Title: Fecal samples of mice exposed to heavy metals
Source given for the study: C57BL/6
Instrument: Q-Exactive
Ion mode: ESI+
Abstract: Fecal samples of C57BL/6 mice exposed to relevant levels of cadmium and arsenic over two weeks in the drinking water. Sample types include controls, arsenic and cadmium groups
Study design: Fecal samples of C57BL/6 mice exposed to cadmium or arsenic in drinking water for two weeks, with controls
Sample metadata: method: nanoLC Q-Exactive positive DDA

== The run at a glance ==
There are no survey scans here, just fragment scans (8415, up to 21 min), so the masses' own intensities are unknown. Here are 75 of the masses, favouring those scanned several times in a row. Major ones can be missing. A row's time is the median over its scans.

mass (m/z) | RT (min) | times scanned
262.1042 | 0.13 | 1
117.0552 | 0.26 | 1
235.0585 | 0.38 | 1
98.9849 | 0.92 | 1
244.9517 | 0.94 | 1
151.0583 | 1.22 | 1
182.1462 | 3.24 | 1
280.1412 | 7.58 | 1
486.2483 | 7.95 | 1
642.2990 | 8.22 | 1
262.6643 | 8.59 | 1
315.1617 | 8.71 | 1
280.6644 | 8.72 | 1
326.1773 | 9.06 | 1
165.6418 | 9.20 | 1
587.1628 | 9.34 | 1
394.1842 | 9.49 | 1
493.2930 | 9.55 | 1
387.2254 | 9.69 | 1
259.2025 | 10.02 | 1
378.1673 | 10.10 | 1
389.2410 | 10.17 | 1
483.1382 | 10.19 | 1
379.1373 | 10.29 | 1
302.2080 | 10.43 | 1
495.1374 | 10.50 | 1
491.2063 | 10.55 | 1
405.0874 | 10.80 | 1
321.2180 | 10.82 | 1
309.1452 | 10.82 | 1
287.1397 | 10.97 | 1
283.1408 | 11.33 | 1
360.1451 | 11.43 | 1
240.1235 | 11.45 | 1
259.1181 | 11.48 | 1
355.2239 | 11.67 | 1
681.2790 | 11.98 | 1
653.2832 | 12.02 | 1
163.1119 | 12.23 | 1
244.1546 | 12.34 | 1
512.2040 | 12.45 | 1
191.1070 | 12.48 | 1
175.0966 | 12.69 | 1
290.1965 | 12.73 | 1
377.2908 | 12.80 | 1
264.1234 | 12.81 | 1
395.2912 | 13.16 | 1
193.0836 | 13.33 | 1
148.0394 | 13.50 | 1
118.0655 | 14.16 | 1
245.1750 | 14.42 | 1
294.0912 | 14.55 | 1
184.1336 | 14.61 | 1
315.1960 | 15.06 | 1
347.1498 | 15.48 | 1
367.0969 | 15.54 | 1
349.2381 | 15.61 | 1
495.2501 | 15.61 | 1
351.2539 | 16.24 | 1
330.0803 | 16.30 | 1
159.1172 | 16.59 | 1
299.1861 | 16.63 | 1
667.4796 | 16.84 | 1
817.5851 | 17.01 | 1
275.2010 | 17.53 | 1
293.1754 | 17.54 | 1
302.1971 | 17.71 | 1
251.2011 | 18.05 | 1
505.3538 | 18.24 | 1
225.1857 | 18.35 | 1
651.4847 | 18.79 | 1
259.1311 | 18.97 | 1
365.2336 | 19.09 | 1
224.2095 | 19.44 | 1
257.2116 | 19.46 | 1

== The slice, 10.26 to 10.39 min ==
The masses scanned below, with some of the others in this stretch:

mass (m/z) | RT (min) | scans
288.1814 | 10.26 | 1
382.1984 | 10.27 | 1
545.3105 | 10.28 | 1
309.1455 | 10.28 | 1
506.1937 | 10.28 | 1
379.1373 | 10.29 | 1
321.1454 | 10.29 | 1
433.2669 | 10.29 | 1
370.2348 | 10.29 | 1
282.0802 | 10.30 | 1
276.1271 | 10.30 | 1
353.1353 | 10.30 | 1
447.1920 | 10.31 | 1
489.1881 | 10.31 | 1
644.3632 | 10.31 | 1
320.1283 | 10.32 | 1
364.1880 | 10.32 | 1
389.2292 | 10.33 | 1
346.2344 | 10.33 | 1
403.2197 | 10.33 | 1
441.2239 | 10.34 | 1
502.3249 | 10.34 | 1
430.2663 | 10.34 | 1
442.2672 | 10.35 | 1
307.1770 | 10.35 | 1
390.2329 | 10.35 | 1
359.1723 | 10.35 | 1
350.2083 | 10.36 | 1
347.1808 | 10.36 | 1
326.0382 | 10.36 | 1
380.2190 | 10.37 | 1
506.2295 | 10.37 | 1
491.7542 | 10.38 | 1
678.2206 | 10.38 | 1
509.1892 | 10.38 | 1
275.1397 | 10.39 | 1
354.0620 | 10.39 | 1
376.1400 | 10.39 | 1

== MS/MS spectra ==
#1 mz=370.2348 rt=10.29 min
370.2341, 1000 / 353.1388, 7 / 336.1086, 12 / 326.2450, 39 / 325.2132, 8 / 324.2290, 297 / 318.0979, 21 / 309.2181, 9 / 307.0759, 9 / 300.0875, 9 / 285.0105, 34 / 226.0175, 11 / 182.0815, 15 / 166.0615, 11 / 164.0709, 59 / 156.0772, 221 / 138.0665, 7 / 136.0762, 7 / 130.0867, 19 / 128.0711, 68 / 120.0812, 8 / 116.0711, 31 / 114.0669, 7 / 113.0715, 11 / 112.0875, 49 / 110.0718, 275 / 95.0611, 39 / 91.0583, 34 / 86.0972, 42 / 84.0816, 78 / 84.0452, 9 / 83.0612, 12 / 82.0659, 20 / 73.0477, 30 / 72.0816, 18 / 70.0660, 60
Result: Tentative composition C18H32N3O5+.
Fragment ions:
- m/z 70.0660 C4H8N+
- m/z 72.0816 C4H10N+
- m/z 82.0659 C5H8N+
- m/z 84.0816 C5H10N+
- m/z 86.0972 C5H12N+
- m/z 95.0611 C5H7N2+
- m/z 110.0718 C5H8N3+
- m/z 112.0875 C5H10N3+
- m/z 116.0711 C5H10NO2+
- m/z 128.0711 C6H10NO2+
- m/z 130.0867 C6H12NO2+
- m/z 156.0772 C6H10N3O2+
- m/z 164.0709 C9H10NO2+
- m/z 182.0815 C9H12NO3+
- m/z 324.2290 C17H30N3O3+ loss of CH2O2
- m/z 326.2450 C17H32N3O3+ loss of CO2
- m/z 370.2341 precursor

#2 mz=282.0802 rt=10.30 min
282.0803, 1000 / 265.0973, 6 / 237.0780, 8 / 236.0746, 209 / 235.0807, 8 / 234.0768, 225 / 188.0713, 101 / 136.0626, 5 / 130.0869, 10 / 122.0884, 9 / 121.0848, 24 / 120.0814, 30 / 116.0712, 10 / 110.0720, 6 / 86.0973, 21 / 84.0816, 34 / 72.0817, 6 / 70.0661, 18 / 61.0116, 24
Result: Tentative composition C13H16NO4S+.
Fragment ions:
- m/z 61.0116 C2H5S+
- m/z 70.0661 C4H8N+
- m/z 84.0816 C5H10N+
- m/z 86.0973 C5H12N+
- m/z 116.0712 C5H10NO2+
- m/z 120.0814 C8H10N+
- m/z 130.0869 C6H12NO2+
- m/z 188.0713 C11H10NO2+ loss of C2H6O2S
- m/z 234.0768 C12H12NO4+ loss of CH4S
- m/z 236.0746 C12H14NO2S+ loss of CH2O2
- m/z 282.0803 precursor

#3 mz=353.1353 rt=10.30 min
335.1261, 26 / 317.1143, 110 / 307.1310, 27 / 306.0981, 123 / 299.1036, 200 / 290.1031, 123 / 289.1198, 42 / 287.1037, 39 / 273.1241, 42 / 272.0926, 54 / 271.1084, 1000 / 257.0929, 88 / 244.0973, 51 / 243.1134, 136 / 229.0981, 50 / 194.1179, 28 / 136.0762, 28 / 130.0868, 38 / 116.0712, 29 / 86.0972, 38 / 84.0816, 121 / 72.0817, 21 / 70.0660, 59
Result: Composition C16H21N2O7+; not identified further.
Fragment ions:
- m/z 70.0660 C4H8N+
- m/z 84.0816 C5H10N+
- m/z 229.0981 C13H13N2O2+
- m/z 243.1134 C14H15N2O2+
- m/z 244.0973 C14H14NO3+
- m/z 257.0929 C14H13N2O3+
- m/z 271.1084 C15H15N2O3+
- m/z 272.0926 C15H14NO4+
- m/z 273.1241 C15H17N2O3+ loss of CH4O4
- m/z 289.1198 C15H17N2O4+ loss of CH2O2 + H2O
- m/z 290.1031 C15H16NO5+ loss of CH5NO2
- m/z 299.1036 C16H15N2O4+ loss of 3 H2O
- m/z 306.0981 C15H16NO6+ loss of CH5NO
- m/z 317.1143 C16H17N2O5+ loss of 2 H2O

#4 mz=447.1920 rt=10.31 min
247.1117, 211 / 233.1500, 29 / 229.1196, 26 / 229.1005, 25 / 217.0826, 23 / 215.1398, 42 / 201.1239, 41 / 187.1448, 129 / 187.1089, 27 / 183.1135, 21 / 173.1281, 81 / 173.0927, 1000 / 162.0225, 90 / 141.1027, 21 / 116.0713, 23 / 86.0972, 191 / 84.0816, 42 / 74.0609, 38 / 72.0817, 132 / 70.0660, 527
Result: Tentative composition C18H31N4O7S+.
Fragment ions:
- m/z 70.0660 C4H8N+
- m/z 72.0817 C4H10N+
- m/z 84.0816 C5H10N+
- m/z 86.0972 C5H12N+
- m/z 162.0225 C5H8NO3S+
- m/z 173.0927 C7H13N2O3+
- m/z 187.1448 C9H19N2O2+
- m/z 201.1239 C9H17N2O3+
- m/z 215.1398 C10H19N2O3+
- m/z 247.1117 C10H19N2O3S+

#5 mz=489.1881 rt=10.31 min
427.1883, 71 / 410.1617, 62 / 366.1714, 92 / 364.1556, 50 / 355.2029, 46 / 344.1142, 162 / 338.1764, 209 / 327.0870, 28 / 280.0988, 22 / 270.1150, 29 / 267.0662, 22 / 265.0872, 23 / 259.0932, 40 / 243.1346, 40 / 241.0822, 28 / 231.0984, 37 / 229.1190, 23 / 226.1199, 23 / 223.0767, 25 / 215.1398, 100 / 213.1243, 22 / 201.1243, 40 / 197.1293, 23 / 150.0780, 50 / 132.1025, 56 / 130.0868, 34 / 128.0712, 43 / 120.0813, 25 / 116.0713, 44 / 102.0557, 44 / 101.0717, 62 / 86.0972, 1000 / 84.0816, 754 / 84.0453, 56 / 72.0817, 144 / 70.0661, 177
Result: Formula candidates: C24H29N2O9+, score 0.52. If C24H29N2O9+: assigned product ions: 427.1883 C23H27N2O6+, 410.1617 C23H24NO6+, 366.1714 C22H24NO4+, 364.1556 C22H22NO4+, 355.2029 C21H27N2O3+, 344.1142 C18H18NO6+, 338.1764 C21H24NO3+, 259.0932 C10H15N2O6+, 243.1346 C11H19N2O4+, 215.1398 C10H19N2O3+, 201.1243 C9H17N2O3+, 132.1025 C6H14NO2+, 128.0712 C6H10NO2+, 116.0713 C5H10NO2+, 102.0557 C4H8NO2+, 101.0717 C4H9N2O+, 86.0972 C5H12N+, 84.0816 C5H10N+, 84.0453 C4H6NO+, 72.0817 C4H10N+, 70.0661 C4H8N+.

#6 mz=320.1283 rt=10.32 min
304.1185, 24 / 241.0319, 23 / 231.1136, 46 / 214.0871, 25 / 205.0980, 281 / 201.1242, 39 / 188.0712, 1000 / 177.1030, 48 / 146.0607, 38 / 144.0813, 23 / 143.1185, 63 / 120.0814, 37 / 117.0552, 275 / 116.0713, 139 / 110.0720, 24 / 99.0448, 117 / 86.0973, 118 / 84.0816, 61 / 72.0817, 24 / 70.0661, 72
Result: Formula candidates: C12H22N3O5S+, score 0.60; C20H18NO3+, score 0.31. The first would be C12H21N3O5S as [M+H]+. If C12H22N3O5S+: assigned product ions: 205.0980 C11H13N2O2+, 188.0712 C11H10NO2+, 177.1030 C10H13N2O+, 143.1185 C7H15N2O+, 117.0552 C5H9O3+, 116.0713 C5H10NO2+, 99.0448 C5H7O2+, 86.0973 C5H12N+, 84.0816 C5H10N+, 70.0661 C4H8N+.

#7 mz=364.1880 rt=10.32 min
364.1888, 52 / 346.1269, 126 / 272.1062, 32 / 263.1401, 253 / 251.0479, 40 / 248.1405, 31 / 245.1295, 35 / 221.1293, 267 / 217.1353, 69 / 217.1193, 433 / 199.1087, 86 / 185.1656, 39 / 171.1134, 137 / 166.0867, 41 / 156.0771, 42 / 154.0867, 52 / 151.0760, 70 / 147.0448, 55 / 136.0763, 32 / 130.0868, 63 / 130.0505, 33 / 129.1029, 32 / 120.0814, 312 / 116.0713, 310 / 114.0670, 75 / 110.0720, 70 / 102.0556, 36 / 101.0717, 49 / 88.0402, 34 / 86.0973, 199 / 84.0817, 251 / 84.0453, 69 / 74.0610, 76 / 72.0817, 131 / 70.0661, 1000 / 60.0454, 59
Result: [M+H]+ of C18H25N3O5; a weak lead is Thr-Phe-Pro, CC(O)C(N)C(=O)NC(Cc1ccccc1)C(=O)N1CCCC1C(=O)O or something close to it. Class: Carboxylic acids and derivatives.
Fragment ions:
- m/z 60.0454 C2H6NO+
- m/z 70.0661 C4H8N+
- m/z 72.0817 C4H10N+
- m/z 74.0610 C3H8NO+
- m/z 84.0453 C4H6NO+
- m/z 84.0817 C5H10N+
- m/z 86.0973 C5H12N+
- m/z 101.0717 C4H9N2O+
- m/z 110.0720 C5H8N3+
- m/z 114.0670 C4H8N3O+
- m/z 116.0713 C5H10NO2+
- m/z 120.0814 C8H10N+
- m/z 130.0868 C6H12NO2+
- m/z 147.0448 C9H7O2+
- m/z 151.0760 C9H11O2+
- m/z 154.0867 C8H12NO2+
- m/z 156.0771 C6H10N3O2+
- m/z 166.0867 C9H12NO2+
- m/z 171.1134 C8H15N2O2+
- m/z 199.1087 C9H15N2O3+
- m/z 217.1193 C9H17N2O4+
- m/z 217.1353 C13H17N2O+
- m/z 221.1293 C12H17N2O2+
- m/z 263.1401 C14H19N2O3+
- m/z 364.1888 precursor
Candidates for C18H25N3O5 [M+H]+, with the chance of each:
- Thr-Phe-Pro, CC(O)C(N)C(=O)NC(Cc1ccccc1)C(=O)N1CCCC1C(=O)O, p=41%
- Pro-Thr-Phe, CC(O)C(NC(=O)C1CCCN1)C(=O)NC(Cc1ccccc1)C(=O)O, p=4%
- Phe-Thr-Pro, CC(O)C(NC(=O)C(N)Cc1ccccc1)C(=O)N1CCCC1C(=O)O, p=3%
- something else, p=52%

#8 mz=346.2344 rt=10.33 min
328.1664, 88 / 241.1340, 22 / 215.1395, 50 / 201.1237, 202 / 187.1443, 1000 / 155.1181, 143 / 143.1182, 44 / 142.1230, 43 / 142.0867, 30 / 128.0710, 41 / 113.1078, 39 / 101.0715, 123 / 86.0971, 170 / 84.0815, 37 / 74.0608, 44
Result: Ion C16H32N3O5+, likely [M+H]+ of C16H31N3O5; structure open.
Fragment ions:
- m/z 74.0608 C3H8NO+
- m/z 86.0971 C5H12N+
- m/z 101.0715 C4H9N2O+
- m/z 128.0710 C6H10NO2+
- m/z 142.1230 C8H16NO+
- m/z 143.1182 C7H15N2O+
- m/z 155.1181 C8H15N2O+
- m/z 187.1443 C9H19N2O2+
- m/z 201.1237 C9H17N2O3+
- m/z 215.1395 C10H19N2O3+

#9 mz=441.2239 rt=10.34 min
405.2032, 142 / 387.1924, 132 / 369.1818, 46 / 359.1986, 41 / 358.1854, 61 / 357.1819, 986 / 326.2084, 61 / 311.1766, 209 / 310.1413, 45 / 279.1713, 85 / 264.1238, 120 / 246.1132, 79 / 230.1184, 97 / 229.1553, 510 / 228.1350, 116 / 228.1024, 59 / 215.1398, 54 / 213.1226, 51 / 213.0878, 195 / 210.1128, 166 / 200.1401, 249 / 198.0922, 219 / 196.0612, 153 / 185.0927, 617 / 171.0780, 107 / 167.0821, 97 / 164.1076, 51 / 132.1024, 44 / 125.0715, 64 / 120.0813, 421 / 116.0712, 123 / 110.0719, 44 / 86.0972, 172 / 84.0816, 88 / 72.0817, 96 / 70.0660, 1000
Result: Precursor loses 2 H2O to 405.2032, 3 H2O to 387.1924. Small ions: 125.0715 C6H9N2O+, 120.0813 C8H10N+, 116.0712 C5H10NO2+, 86.0972 C5H12N+, 84.0816 C5H10N+, 72.0817 C4H10N+, 70.0660 C4H8N+. Possible markers: 120.0813 (phenylalanine immonium), 86.0972 (leucine or isoleucine immonium), 70.0660 (proline immonium). Formula candidates: C21H33N2O8+, score 0.43.

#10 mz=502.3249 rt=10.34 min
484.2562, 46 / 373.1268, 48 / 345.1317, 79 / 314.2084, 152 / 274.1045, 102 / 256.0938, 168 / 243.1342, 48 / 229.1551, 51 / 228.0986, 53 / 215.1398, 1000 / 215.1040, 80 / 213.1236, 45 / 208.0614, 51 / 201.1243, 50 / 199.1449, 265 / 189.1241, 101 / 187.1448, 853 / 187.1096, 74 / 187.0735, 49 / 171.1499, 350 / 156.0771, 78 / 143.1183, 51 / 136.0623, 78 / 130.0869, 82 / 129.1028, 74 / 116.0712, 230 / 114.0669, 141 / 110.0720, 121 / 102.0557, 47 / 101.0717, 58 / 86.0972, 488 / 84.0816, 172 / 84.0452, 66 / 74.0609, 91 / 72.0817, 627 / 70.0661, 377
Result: Ion C23H44N5O7+, likely [M+H]+ of C23H43N5O7; structure open.
Fragment ions:
- m/z 70.0661 C4H8N+
- m/z 72.0817 C4H10N+
- m/z 74.0609 C3H8NO+
- m/z 84.0452 C4H6NO+
- m/z 84.0816 C5H10N+
- m/z 86.0972 C5H12N+
- m/z 101.0717 C4H9N2O+
- m/z 102.0557 C4H8NO2+
- m/z 110.0720 C5H8N3+
- m/z 114.0669 C4H8N3O+
- m/z 116.0712 C5H10NO2+
- m/z 129.1028 C6H13N2O+
- m/z 130.0869 C6H12NO2+
- m/z 136.0623 C5H6N5+
- m/z 143.1183 C7H15N2O+
- m/z 156.0771 C6H10N3O2+
- m/z 171.1499 C9H19N2O+
- m/z 187.1096 C8H15N2O3+
- m/z 187.1448 C9H19N2O2+
- m/z 189.1241 C8H17N2O3+
- m/z 199.1449 C10H19N2O2+
- m/z 201.1243 C9H17N2O3+
- m/z 208.0614 C10H10NO4+
- m/z 213.1236 C10H17N2O3+
- m/z 215.1040 C9H15N2O4+
- m/z 215.1398 C10H19N2O3+
- m/z 228.0986 C9H14N3O4+
- m/z 229.1551 C11H21N2O3+
- m/z 256.0938 C10H14N3O5+
- m/z 274.1045 C10H16N3O6+
- m/z 314.2084 C15H28N3O4+

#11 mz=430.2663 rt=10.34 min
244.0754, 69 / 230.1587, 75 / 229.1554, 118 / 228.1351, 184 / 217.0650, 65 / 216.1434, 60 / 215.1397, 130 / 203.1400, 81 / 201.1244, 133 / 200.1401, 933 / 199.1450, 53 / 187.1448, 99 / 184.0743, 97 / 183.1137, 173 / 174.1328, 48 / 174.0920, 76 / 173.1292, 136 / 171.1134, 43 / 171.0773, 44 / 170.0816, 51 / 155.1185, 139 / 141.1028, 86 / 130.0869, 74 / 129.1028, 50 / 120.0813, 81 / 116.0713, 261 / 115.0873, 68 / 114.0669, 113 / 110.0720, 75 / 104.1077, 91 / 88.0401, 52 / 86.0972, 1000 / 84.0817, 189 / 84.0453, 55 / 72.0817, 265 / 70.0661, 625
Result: Small ions: 173.1292 C8H17N2O2+, 155.1185 C8H15N2O+, 141.1028 C7H13N2O+, 130.0869 C6H12NO2+, 129.1028 C6H13N2O+, 120.0813 C8H10N+, 116.0713 C5H10NO2+, 115.0873 C5H11N2O+, 114.0669 C4H8N3O+, 110.0720 C5H8N3+, 104.1077 C5H14NO+, 88.0401 C3H6NO2+, 86.0972 C5H12N+, 84.0817 C5H10N+, 84.0453 C4H6NO+, 72.0817 C4H10N+, 70.0661 C4H8N+. Possible markers: 84.0817 (lysine or pipecolate immonium), 70.0661 (proline immonium).

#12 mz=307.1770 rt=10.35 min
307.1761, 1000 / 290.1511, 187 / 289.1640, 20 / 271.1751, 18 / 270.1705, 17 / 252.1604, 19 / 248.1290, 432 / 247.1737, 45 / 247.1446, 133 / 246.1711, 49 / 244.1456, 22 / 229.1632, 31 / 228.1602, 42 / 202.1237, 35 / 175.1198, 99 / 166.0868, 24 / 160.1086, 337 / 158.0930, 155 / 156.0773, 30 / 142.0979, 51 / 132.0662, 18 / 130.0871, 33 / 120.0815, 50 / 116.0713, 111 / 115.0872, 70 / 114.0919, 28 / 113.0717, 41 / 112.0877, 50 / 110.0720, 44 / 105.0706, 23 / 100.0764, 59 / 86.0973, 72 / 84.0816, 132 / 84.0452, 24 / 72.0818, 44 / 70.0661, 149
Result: [M+H]+ of FA 9:4 amide of arginine, C15H22N4O3; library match, given at the level the spectrum supports. Class: N-acyl amide.
Fragment ions:
- m/z 70.0661 C4H8N+
- m/z 72.0818 C4H10N+
- m/z 84.0452 C4H6NO+
- m/z 84.0816 C5H10N+
- m/z 86.0973 C5H12N+
- m/z 100.0764 C5H10NO+
- m/z 105.0706 C8H9+
- m/z 110.0720 C5H8N3+
- m/z 112.0877 C5H10N3+
- m/z 113.0717 C5H9N2O+
- m/z 114.0919 C6H12NO+
- m/z 115.0872 C5H11N2O+
- m/z 116.0713 C5H10NO2+
- m/z 120.0815 C8H10N+
- m/z 130.0871 C6H12NO2+
- m/z 142.0979 C6H12N3O+
- m/z 156.0773 C6H10N3O2+
- m/z 158.0930 C6H12N3O2+
- m/z 160.1086 C6H14N3O2+
- m/z 175.1198 C6H15N4O2+
- m/z 202.1237 C13H16NO+
- m/z 244.1456 C14H18N3O+ loss of CH5NO2
- m/z 247.1446 C14H19N2O2+ loss of CH4N2O
- m/z 248.1290 C14H18NO3+ loss of CH5N3
- m/z 290.1511 C15H20N3O3+ loss of NH3
- m/z 307.1761 precursor

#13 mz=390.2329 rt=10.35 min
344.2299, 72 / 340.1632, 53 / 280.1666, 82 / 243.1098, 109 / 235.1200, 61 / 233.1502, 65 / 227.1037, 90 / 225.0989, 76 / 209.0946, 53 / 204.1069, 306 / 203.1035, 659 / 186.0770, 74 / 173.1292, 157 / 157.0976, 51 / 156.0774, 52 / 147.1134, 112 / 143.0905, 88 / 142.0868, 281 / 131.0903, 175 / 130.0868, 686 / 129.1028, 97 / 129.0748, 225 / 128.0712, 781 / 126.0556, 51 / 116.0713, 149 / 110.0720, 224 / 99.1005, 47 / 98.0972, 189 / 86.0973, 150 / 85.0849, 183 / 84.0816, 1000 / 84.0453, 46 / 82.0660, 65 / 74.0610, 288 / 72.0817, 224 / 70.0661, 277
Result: Ion C18H33N2O7+, likely [M+H]+ of C18H32N2O7; structure open. Class: Carboxylic acids and derivatives. What was isolated is the M+1 isotope of that ion.

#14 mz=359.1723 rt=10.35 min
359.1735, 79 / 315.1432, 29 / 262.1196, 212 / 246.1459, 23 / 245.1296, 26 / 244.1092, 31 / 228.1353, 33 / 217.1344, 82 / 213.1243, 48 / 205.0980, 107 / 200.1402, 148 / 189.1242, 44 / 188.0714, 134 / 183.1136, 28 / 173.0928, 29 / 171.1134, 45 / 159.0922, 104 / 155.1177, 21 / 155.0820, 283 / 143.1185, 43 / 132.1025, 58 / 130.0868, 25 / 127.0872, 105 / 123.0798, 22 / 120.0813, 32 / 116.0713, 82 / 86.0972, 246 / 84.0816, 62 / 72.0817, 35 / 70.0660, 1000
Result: Likely O=C(CNC(=O)C1CCCN1)NC(Cc1c[nH]c2ccccc12)C(=O)O or a close isomer (C18H22N4O4, [M+H]+).
Fragment ions:
- m/z 70.0660 C4H8N+
- m/z 84.0816 C5H10N+
- m/z 86.0972 C5H12N+
- m/z 116.0713 C5H10NO2+
- m/z 127.0872 C6H11N2O+
- m/z 132.1025 C6H14NO2+
- m/z 143.1185 C7H15N2O+
- m/z 155.0820 C7H11N2O2+
- m/z 159.0922 C10H11N2+
- m/z 171.1134 C8H15N2O2+
- m/z 188.0714 C11H10NO2+
- m/z 189.1242 C8H17N2O3+
- m/z 200.1402 C9H18N3O2+
- m/z 205.0980 C11H13N2O2+
- m/z 213.1243 C10H17N2O3+
- m/z 217.1344 C13H17N2O+
- m/z 262.1196 C13H16N3O3+ loss of C5H7NO
- m/z 359.1735 precursor

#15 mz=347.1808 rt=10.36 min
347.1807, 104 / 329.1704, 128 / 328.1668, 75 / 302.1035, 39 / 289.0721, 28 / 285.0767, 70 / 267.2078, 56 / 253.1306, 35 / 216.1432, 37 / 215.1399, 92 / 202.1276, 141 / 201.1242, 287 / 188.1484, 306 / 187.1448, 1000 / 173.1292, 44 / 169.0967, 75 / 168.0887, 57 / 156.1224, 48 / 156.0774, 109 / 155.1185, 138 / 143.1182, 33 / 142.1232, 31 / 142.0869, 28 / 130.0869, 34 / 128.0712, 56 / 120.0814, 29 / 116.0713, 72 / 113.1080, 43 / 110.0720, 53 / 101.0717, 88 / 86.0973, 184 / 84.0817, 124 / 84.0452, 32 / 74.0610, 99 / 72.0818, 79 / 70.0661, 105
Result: Precursor loses H2O to 329.1704, C6H10O4 to 201.1242. Small ions: 168.0887 C6H10N5O+, 156.0774 C6H10N3O2+, 155.1185 C8H15N2O+, 128.0712 C6H10NO2+, 116.0713 C5H10NO2+, 110.0720 C5H8N3+, 101.0717 C4H9N2O+, 86.0973 C5H12N+, 84.0817 C5H10N+, 74.0610 C3H8NO+, 72.0818 C4H10N+, 70.0661 C4H8N+. Possible markers: 86.0973 (leucine or isoleucine immonium).

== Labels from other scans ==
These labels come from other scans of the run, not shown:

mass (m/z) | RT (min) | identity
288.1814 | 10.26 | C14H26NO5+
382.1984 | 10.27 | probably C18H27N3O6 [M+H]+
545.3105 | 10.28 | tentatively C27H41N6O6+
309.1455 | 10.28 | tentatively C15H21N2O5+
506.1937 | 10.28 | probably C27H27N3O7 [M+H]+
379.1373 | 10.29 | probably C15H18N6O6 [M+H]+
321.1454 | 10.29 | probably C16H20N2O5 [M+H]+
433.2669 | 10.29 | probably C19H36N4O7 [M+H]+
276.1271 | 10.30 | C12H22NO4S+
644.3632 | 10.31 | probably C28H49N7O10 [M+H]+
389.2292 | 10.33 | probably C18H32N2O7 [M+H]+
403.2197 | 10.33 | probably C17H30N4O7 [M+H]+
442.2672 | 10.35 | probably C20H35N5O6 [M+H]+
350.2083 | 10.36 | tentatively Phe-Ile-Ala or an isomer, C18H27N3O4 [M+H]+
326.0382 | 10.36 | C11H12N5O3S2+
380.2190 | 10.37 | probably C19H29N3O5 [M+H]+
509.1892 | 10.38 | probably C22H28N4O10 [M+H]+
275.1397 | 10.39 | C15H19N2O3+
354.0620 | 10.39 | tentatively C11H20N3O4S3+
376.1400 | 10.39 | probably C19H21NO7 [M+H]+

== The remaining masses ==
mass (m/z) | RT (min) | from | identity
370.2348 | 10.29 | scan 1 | tentatively C18H32N3O5+
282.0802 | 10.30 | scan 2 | tentatively C13H16NO4S+
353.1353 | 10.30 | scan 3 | C16H21N2O7+
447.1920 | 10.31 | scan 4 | tentatively C18H31N4O7S+
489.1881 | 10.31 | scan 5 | unlabelled
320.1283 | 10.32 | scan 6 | unlabelled
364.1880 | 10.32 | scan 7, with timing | tentatively Thr-Phe-Pro or an isomer, C18H25N3O5 [M+H]+, though it may just be [M+H-H2O]+ of the molecule that gives 382.1984 (C18H27N3O6)
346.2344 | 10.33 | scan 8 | probably C16H31N3O5 [M+H]+
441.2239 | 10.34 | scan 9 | unlabelled
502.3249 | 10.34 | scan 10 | probably C23H43N5O7 [M+H]+
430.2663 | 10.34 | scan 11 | unlabelled
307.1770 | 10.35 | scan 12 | putatively FA 9:4 amide of arginine, C15H22N4O3 [M+H]+
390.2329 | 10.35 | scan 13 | perhaps an isotope peak of C18H33N2O7+
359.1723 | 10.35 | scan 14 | likely O=C(CNC(=O)C1CCCN1)NC(Cc1c[nH]c2ccccc12)C(=O)O or an isomer, C18H22N4O4 [M+H]+
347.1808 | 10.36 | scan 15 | unlabelled
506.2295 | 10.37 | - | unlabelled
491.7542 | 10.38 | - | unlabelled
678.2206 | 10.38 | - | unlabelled